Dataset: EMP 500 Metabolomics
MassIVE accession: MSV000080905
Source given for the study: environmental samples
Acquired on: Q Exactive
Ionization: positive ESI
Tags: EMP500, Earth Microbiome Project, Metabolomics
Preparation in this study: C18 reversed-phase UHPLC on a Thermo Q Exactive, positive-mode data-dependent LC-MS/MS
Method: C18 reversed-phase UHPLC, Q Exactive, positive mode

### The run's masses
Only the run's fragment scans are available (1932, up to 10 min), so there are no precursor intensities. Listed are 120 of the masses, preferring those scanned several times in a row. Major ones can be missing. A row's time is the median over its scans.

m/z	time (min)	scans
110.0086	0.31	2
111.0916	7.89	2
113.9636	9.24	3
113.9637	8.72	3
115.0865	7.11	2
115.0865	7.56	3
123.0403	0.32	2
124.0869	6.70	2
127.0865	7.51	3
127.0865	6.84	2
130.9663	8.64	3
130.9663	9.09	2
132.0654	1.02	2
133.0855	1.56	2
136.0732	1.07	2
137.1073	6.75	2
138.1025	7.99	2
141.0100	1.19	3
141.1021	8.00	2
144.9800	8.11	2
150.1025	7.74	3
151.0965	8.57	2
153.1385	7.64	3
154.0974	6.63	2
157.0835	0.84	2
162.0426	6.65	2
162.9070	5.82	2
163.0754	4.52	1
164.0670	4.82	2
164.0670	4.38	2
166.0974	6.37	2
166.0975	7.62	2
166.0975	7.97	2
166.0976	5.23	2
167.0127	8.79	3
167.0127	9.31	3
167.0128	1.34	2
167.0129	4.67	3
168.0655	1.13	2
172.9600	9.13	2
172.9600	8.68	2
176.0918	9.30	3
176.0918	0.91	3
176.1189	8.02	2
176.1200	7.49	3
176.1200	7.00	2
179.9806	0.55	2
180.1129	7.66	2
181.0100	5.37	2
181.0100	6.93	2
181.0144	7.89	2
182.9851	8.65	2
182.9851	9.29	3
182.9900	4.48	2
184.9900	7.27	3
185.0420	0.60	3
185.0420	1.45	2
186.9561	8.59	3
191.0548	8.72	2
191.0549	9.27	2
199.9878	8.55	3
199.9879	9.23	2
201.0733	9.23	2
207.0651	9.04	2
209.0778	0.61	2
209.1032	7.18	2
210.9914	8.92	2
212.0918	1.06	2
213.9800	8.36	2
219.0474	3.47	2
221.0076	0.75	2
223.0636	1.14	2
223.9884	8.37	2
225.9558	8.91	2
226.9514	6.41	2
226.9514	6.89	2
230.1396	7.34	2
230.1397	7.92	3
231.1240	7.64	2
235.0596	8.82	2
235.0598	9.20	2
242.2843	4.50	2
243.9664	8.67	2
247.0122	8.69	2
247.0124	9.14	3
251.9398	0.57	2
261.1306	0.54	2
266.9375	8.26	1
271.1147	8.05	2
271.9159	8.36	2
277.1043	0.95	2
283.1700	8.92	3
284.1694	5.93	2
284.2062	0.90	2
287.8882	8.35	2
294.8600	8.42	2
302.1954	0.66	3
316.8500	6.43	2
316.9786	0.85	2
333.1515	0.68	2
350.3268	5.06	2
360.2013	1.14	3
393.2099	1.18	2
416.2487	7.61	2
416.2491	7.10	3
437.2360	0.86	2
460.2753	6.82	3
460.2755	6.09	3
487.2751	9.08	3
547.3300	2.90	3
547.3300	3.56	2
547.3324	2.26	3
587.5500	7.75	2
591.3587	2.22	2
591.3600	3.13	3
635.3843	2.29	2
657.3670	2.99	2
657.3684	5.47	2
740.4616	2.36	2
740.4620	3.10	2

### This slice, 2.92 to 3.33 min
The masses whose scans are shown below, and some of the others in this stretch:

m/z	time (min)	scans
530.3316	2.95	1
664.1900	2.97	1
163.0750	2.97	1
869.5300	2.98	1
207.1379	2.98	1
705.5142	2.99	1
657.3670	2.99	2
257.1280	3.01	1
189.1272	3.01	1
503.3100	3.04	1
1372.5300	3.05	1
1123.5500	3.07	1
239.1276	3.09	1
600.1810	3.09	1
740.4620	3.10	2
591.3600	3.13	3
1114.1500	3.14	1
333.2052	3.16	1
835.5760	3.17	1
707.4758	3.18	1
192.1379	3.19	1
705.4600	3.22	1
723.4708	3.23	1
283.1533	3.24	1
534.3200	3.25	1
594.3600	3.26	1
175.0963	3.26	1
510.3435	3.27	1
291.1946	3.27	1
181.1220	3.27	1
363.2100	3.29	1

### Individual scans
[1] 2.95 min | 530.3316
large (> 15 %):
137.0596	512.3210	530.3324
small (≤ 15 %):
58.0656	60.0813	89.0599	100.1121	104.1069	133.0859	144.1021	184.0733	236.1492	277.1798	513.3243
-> Ion formula probably C27H48NO9+. This ion alone may not settle the call. Confidence 0.65.
Peak formulas, by exact mass:
  58.0656 C3H8N+
  60.0813 C3H10N+
  89.0599 C4H9O2+
  100.1121 C6H14N+
  104.1069 C5H14NO+
  137.0596 C8H9O2+
  144.1021 C7H14NO2+
  236.1492 C10H22NO5+
  277.1798 C17H25O3+
  512.3210 C27H46NO8+ loss of H2O
  530.3324 C27H48NO9+ (precursor)

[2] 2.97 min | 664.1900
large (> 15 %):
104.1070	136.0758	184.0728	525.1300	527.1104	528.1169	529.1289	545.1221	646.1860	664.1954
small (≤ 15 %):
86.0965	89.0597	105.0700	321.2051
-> Fragments with one fitting formula: 136.0758 C8H10NO+, 105.0700 C8H9+, 104.1070 C5H14NO+, 89.0597 C4H9O2+, 86.0965 C5H12N+. Possible markers: 136.0758 (tyrosine immonium), 104.1070 (choline).

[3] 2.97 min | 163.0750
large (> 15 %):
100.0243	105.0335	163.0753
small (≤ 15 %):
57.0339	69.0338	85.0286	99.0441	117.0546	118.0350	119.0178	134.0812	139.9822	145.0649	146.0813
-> Ion formula C10H11O2+; adduct and structure open. May be an in-source fragment. Confidence 0.97.
Peak formulas, by exact mass:
  57.0339 C3H5O+ loss of C7H6O
  69.0338 C4H5O+ loss of C6H6O
  85.0286 C4H5O2+ loss of C6H6
  99.0441 C5H7O2+ loss of C5H4
  105.0335 C7H5O+ loss of C3H6O
  145.0649 C10H9O+ loss of H2O
  163.0753 C10H11O2+ (precursor)

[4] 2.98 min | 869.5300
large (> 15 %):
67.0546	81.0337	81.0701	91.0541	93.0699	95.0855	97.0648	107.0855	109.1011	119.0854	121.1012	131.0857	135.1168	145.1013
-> Fragments with one fitting formula: 145.1013 C11H13+, 135.1168 C10H15+, 131.0857 C10H11+, 121.1012 C9H13+, 119.0854 C9H11+, 109.1011 C8H13+, 107.0855 C8H11+, 97.0648 C6H9O+, 95.0855 C7H11+, 93.0699 C7H9+, 91.0541 C7H7+, 81.0701 C6H9+, 81.0337 C5H5O+, 67.0546 C5H7+. Possible markers: 91.0541 (benzyl or tropylium).

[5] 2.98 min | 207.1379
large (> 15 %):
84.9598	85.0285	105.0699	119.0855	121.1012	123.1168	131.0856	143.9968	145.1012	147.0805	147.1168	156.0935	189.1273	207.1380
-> Ion formula C13H19O2+; adduct and structure open. Confidence 1.00.
Peak formulas, by exact mass:
  85.0285 C4H5O2+ loss of C9H14
  105.0699 C8H9+ loss of C5H10O2
  119.0855 C9H11+ loss of C4H8O2
  121.1012 C9H13+ loss of C4H6O2
  123.1168 C9H15+ loss of C4H4O2
  131.0856 C10H11+ loss of C3H8O2
  145.1012 C11H13+ loss of C2H6O2
  147.0805 C10H11O+ loss of C3H8O
  147.1168 C11H15+ loss of C2H4O2
  156.0935 C12H12+•
  189.1273 C13H17O+ loss of H2O
  207.1380 C13H19O2+ (precursor)

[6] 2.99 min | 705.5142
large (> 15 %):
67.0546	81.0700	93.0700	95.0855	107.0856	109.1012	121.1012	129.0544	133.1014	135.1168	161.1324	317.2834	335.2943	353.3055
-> Ranked ion formulas (unconfirmed): C38H73O11+, score 0.71. The first would be C38H72O11 as [M+H]+. If C38H73O11+: fragment formulas: 353.3055 C22H41O3+, 335.2943 C22H39O2+, 317.2834 C22H37O+, 161.1324 C12H17+, 135.1168 C10H15+, 129.0544 C6H9O3+, 121.1012 C9H13+, 109.1012 C8H13+, 107.0856 C8H11+, 95.0855 C7H11+, 93.0700 C7H9+, 81.0700 C6H9+, 67.0546 C5H7+.

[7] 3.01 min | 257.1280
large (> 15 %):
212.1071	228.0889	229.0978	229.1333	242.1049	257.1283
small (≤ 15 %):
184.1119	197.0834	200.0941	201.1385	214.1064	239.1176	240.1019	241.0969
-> Ion formula C15H17N2O2+; adduct and structure open. Confidence 1.00.
Peak formulas, by exact mass:
  184.1119 C13H14N+ loss of C2H3NO2
  197.0834 C13H11NO+•
  200.0941 C12H12N2O+•
  201.1385 C13H17N2+ loss of C2O2
  212.1071 C14H14NO+ loss of CH3NO
  228.0889 C13H12N2O2+•
  229.0978 C13H13N2O2+ loss of C2H4
  229.1333 C14H17N2O+ loss of CO
  239.1176 C15H15N2O+ loss of H2O
  240.1019 C15H14NO2+ loss of NH3
  241.0969 C14H13N2O2+ loss of CH4
  242.1049 C14H14N2O2+•
  257.1283 C15H17N2O2+ (precursor)

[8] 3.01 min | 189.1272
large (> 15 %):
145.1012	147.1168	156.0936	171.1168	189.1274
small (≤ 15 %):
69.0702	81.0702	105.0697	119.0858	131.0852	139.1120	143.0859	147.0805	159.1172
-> Ion formula C13H17O+; adduct and structure open. Confidence 1.00.
Peak formulas, by exact mass:
  69.0702 C5H9+ loss of C8H8O
  81.0702 C6H9+ loss of C7H8O
  105.0697 C8H9+ loss of C5H8O
  119.0858 C9H11+ loss of C4H6O
  131.0852 C10H11+ loss of C3H6O
  139.1120 C9H15O+ loss of C4H2
  143.0859 C11H11+ loss of C2H6O
  145.1012 C11H13+ loss of C2H4O
  147.0805 C10H11O+ loss of C3H6
  147.1168 C11H15+ loss of C2H2O
  156.0936 C12H12+•
  159.1172 C12H15+ loss of CH2O
  171.1168 C13H15+ loss of H2O
  189.1274 C13H17O+ (precursor)

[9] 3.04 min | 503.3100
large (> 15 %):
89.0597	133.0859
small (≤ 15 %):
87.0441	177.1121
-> Fragments with one fitting formula: 89.0597 C4H9O2+, 87.0441 C4H7O2+. Possible markers: 89.0597 (polyethylene glycol unit). Ranked ion formulas (unconfirmed): C28H43N2O6+, score 0.11.

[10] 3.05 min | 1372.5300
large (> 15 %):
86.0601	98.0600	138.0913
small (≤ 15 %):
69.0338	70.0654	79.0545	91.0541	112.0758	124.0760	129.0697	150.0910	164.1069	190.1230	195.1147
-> Fragments with one fitting formula: 138.0913 C8H12NO+, 124.0760 C7H10NO+, 112.0758 C6H10NO+, 98.0600 C5H8NO+, 91.0541 C7H7+, 86.0601 C4H8NO+, 79.0545 C6H7+, 70.0654 C4H8N+, 69.0338 C4H5O+.

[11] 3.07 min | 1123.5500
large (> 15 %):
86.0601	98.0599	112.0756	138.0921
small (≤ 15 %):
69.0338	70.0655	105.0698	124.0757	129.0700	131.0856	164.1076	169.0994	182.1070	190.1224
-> Fragments with one fitting formula: 138.0921 C8H12NO+, 131.0856 C10H11+, 129.0700 C10H9+, 124.0757 C7H10NO+, 112.0756 C6H10NO+, 105.0698 C8H9+, 98.0599 C5H8NO+, 86.0601 C4H8NO+, 70.0655 C4H8N+, 69.0338 C4H5O+.

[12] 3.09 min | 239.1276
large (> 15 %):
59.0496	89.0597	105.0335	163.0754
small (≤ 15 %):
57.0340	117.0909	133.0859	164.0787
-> Likely formula C13H18O4 ([M+H]+, ion C13H19O4+). Confidence 0.97.
Chance of each structure for C13H18O4 [M+H]+:
  2-[2-(2-methoxyethoxy)ethoxy]-1-phenylethanone, COCCOCCOCC(=O)c1ccccc1, p=0.14
  1-(2-hydroxypropoxy)propan-2-yl benzoate, CC(O)COCC(C)OC(=O)c1ccccc1, p=0.09
  other, p=0.77
Peak formulas, by exact mass:
  57.0340 C3H5O+ loss of C10H14O3
  59.0496 C3H7O+ loss of C10H12O3
  89.0597 C4H9O2+ loss of C9H10O2
  105.0335 C7H5O+ loss of C6H14O3
  117.0909 C6H13O2+ loss of C7H6O2
  163.0754 C10H11O2+ loss of C3H8O2

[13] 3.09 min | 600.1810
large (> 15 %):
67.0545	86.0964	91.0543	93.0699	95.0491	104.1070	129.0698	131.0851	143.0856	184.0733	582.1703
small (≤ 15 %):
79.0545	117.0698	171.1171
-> Neutral losses: H2O to 582.1703. Fragments with one fitting formula: 171.1171 C13H15+, 143.0856 C11H11+, 131.0851 C10H11+, 129.0698 C10H9+, 117.0698 C9H9+, 104.1070 C5H14NO+, 95.0491 C6H7O+, 93.0699 C7H9+, 91.0543 C7H7+, 86.0964 C5H12N+, 79.0545 C6H7+, 67.0545 C5H7+. Possible markers: 104.1070 (choline), 91.0543 (benzyl or tropylium). Ranked ion formulas (unconfirmed): C40H26NO5+, score 0.41.

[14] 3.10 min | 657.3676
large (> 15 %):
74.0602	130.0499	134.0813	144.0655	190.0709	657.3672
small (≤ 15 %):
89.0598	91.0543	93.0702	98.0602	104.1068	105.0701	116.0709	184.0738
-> Ion formula probably C28H58NaO15+. This scan alone may not settle the call. Some main peaks are unassigned, so the spectrum may be mixed.

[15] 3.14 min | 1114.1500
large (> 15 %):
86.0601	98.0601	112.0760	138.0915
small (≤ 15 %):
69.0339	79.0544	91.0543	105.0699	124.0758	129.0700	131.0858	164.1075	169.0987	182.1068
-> Fragments with one fitting formula: 138.0915 C8H12NO+, 131.0858 C10H11+, 124.0758 C7H10NO+, 112.0760 C6H10NO+, 105.0699 C8H9+, 98.0601 C5H8NO+, 91.0543 C7H7+, 86.0601 C4H8NO+, 79.0544 C6H7+.

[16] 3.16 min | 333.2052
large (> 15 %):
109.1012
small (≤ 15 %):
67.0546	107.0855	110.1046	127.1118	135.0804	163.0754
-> Ion formula C20H29O4+; adduct and structure open. Confidence 1.00. Likely class: Prenol lipids.
Peak formulas, by exact mass:
  67.0546 C5H7+
  107.0855 C8H11+
  109.1012 C8H13+
  135.0804 C9H11O+ loss of C11H18O3
  163.0754 C10H11O2+ loss of C10H18O2

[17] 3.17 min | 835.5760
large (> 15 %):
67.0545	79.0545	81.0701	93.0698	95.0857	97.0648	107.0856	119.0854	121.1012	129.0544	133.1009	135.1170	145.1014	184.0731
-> Fragments with one fitting formula: 145.1014 C11H13+, 135.1170 C10H15+, 121.1012 C9H13+, 119.0854 C9H11+, 107.0856 C8H11+, 97.0648 C6H9O+, 95.0857 C7H11+, 93.0698 C7H9+, 81.0701 C6H9+, 79.0545 C6H7+, 67.0545 C5H7+.

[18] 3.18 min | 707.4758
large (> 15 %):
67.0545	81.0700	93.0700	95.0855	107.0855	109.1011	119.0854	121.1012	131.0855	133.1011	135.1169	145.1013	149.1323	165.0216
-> Fragments with one fitting formula: 149.1323 C11H17+, 145.1013 C11H13+, 135.1169 C10H15+, 131.0855 C10H11+, 121.1012 C9H13+, 119.0854 C9H11+, 109.1011 C8H13+, 107.0855 C8H11+, 95.0855 C7H11+, 93.0700 C7H9+, 81.0700 C6H9+, 67.0545 C5H7+. Ranked ion formulas (unconfirmed): C39H68N2O7P+, score 0.16.

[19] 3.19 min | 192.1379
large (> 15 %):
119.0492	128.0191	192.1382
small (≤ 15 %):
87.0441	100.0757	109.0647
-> Ion formula C12H18NO+; adduct and structure open. Confidence 1.00. Likely class: Benzene and substituted derivatives.
Peak formulas, by exact mass:
  100.0757 C5H10NO+ loss of C7H8
  119.0492 C8H7O+ loss of C4H11N
  192.1382 C12H18NO+ (precursor)

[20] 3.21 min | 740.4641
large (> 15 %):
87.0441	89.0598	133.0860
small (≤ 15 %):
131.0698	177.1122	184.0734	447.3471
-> Likely HO-PEG16-OH, OCCOCCOCCOCCOCCOCCOCCOCCOCCOCCOCCOCCOCCOCCOCCOCCO (C32H66O17, [M+NH4]+). Confidence 0.83. Likely class: Organooxygen compounds.
Chance of each structure for C32H66O17 [M+NH4]+:
  HO-PEG16-OH, OCCOCCOCCOCCOCCOCCOCCOCCOCCOCCOCCOCCOCCOCCOCCOCCO, p=0.83
  other, p=0.17
Peak formulas, by exact mass:
  87.0441 C4H7O2+
  89.0598 C4H9O2+
  131.0698 C6H11O3+
  177.1122 C8H17O4+

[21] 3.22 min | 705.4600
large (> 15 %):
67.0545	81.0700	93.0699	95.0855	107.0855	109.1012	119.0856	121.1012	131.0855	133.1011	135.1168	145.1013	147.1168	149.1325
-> Fragments with one fitting formula: 149.1325 C11H17+, 147.1168 C11H15+, 145.1013 C11H13+, 135.1168 C10H15+, 131.0855 C10H11+, 121.1012 C9H13+, 119.0856 C9H11+, 109.1012 C8H13+, 107.0855 C8H11+, 95.0855 C7H11+, 93.0699 C7H9+, 81.0700 C6H9+, 67.0545 C5H7+. Ranked ion formulas (unconfirmed): C40H65O10+, score 0.11.

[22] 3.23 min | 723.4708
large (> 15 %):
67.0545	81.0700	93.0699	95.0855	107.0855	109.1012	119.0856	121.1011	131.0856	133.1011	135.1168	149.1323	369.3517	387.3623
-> Fragments with one fitting formula: 149.1323 C11H17+, 135.1168 C10H15+, 131.0856 C10H11+, 121.1011 C9H13+, 119.0856 C9H11+, 109.1012 C8H13+, 107.0855 C8H11+, 95.0855 C7H11+, 93.0699 C7H9+, 81.0700 C6H9+, 67.0545 C5H7+. Ranked ion formulas (unconfirmed): C40H67O11+, score 0.11.

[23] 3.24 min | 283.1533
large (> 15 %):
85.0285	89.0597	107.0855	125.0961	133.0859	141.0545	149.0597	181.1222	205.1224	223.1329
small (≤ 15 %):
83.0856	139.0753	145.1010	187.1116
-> Ion formula probably C15H23O5+. Confidence 0.68.
Peak formulas, by exact mass:
  83.0856 C6H11+
  85.0285 C4H5O2+ loss of C11H18O3
  89.0597 C4H9O2+ loss of C11H14O3
  107.0855 C8H11+ loss of C7H12O5
  125.0961 C8H13O+ loss of C7H10O4
  139.0753 C8H11O2+ loss of C7H12O3
  141.0545 C7H9O3+ loss of C8H14O2
  145.1010 C11H13+ loss of C4H10O5
  149.0597 C9H9O2+ loss of C6H14O3
  181.1222 C11H17O2+ loss of C4H6O3
  187.1116 C13H15O+
  205.1224 C13H17O2+ loss of C2H6O3
  223.1329 C13H19O3+ loss of C2H4O2

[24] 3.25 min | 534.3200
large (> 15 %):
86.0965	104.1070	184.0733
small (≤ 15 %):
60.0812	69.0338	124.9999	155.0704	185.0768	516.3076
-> Probably PC 18:2, C26H48NO8P, as [M+H]+. Confidence 0.87.
Peak formulas, by exact mass:
  60.0812 C3H10N+
  69.0338 C4H5O+
  86.0965 C5H12N+
  104.1070 C5H14NO+
  124.9999 C2H6O4P+
  155.0704 C8H11O3+
  184.0733 C5H15NO4P+
  516.3076 C26H47NO7P+ loss of H2O

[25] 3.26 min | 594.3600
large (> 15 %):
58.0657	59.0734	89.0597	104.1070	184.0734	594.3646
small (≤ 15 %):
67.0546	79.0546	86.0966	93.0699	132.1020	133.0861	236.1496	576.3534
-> Fragments with one fitting formula: 132.1020 C6H14NO2+, 104.1070 C5H14NO+, 93.0699 C7H9+, 89.0597 C4H9O2+, 86.0966 C5H12N+, 79.0546 C6H7+, 67.0546 C5H7+, 58.0657 C3H8N+. Possible markers: 104.1070 (choline), 89.0597 (polyethylene glycol unit). Ranked ion formulas (unconfirmed): C30H53NNaO9+, score 0.14.

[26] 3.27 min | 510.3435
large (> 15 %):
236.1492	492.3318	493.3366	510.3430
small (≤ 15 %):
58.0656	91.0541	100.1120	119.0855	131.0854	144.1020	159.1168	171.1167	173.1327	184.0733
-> Likely formula C28H47NO7 ([M+H]+, ion C28H48NO7+). This scan alone may not settle the call. Confidence 0.71.
Peak formulas, by exact mass:
  58.0656 C3H8N+
  91.0541 C7H7+
  100.1120 C6H14N+
  119.0855 C9H11+
  131.0854 C10H11+
  144.1020 C7H14NO2+
  159.1168 C12H15+
  171.1167 C13H15+
  173.1327 C13H17+
  236.1492 C10H22NO5+
  492.3318 C28H46NO6+ loss of H2O
  510.3430 C28H48NO7+ (precursor)

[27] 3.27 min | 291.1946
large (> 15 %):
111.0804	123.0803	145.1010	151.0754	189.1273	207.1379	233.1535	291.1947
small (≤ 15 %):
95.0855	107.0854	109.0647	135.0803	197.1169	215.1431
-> Ion formula C18H27O3+; adduct and structure open. Confidence 0.99.
Peak formulas, by exact mass:
  95.0855 C7H11+ loss of C11H16O3
  107.0854 C8H11+ loss of C10H16O3
  109.0647 C7H9O+ loss of C11H18O2
  111.0804 C7H11O+ loss of C11H16O2
  123.0803 C8H11O+ loss of C10H16O2
  135.0803 C9H11O+ loss of C9H16O2
  145.1010 C11H13+ loss of C7H14O3
  151.0754 C9H11O2+ loss of C9H16O
  189.1273 C13H17O+ loss of C5H10O2
  197.1169 C11H17O3+ loss of C7H10
  207.1379 C13H19O2+ loss of C5H8O
  215.1431 C15H19O+ loss of C3H8O2
  233.1535 C15H21O2+ loss of C3H6O
  291.1947 C18H27O3+ (precursor)

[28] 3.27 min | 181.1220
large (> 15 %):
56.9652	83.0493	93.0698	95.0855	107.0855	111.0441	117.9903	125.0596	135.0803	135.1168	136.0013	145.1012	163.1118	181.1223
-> Ion formula C11H17O2+; adduct and structure open. Confidence 1.00.
Peak formulas, by exact mass:
  83.0493 C5H7O+ loss of C6H10O
  93.0698 C7H9+ loss of C4H8O2
  95.0855 C7H11+ loss of C4H6O2
  107.0855 C8H11+ loss of C3H6O2
  111.0441 C6H7O2+ loss of C5H10
  125.0596 C7H9O2+ loss of C4H8
  135.0803 C9H11O+ loss of C2H6O
  135.1168 C10H15+ loss of CH2O2
  145.1012 C11H13+ loss of 2 H2O
  163.1118 C11H15O+ loss of H2O
  181.1223 C11H17O2+ (precursor)

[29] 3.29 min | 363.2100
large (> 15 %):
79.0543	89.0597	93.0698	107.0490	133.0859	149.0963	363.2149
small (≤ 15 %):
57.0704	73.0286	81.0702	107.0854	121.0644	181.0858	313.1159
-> Fragments with one fitting formula: 149.0963 C10H13O+, 107.0854 C8H11+, 107.0490 C7H7O+, 93.0698 C7H9+, 89.0597 C4H9O2+, 81.0702 C6H9+, 79.0543 C6H7+, 73.0286 C3H5O2+, 57.0704 C4H9+. Possible markers: 89.0597 (polyethylene glycol unit).

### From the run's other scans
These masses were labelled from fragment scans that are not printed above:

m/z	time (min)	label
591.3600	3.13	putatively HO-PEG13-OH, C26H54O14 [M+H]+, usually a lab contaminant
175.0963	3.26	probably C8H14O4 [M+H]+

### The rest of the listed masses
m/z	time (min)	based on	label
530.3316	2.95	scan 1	tentatively C27H48NO9+
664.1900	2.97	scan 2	unknown
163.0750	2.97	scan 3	C10H11O2+
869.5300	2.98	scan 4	unknown
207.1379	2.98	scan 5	C13H19O2+
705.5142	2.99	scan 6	unknown
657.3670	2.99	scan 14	tentatively C28H58NaO15+ (the spectrum may be mixed)
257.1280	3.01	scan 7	C15H17N2O2+
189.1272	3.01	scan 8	C13H17O+
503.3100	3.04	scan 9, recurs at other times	unknown (perhaps background, or a peak's tail)
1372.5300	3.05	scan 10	unknown
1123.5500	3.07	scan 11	unknown
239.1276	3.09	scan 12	probably C13H18O4 [M+H]+
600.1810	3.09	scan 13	unknown
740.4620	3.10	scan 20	likely HO-PEG16-OH, C32H66O17 [M+NH4]+, usually a lab contaminant
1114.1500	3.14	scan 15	unknown
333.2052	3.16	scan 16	C20H29O4+
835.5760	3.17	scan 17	unknown
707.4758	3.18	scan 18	unknown
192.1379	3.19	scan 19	C12H18NO+
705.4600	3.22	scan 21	unknown
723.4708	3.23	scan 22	unknown
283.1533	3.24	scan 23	tentatively C15H23O5+
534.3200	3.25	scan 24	likely PC 18:2, C26H48NO8P [M+H]+
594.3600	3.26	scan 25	unknown
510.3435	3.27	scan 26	probably C28H47NO7 [M+H]+
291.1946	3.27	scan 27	C18H27O3+
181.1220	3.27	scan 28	C11H17O2+
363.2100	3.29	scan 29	unknown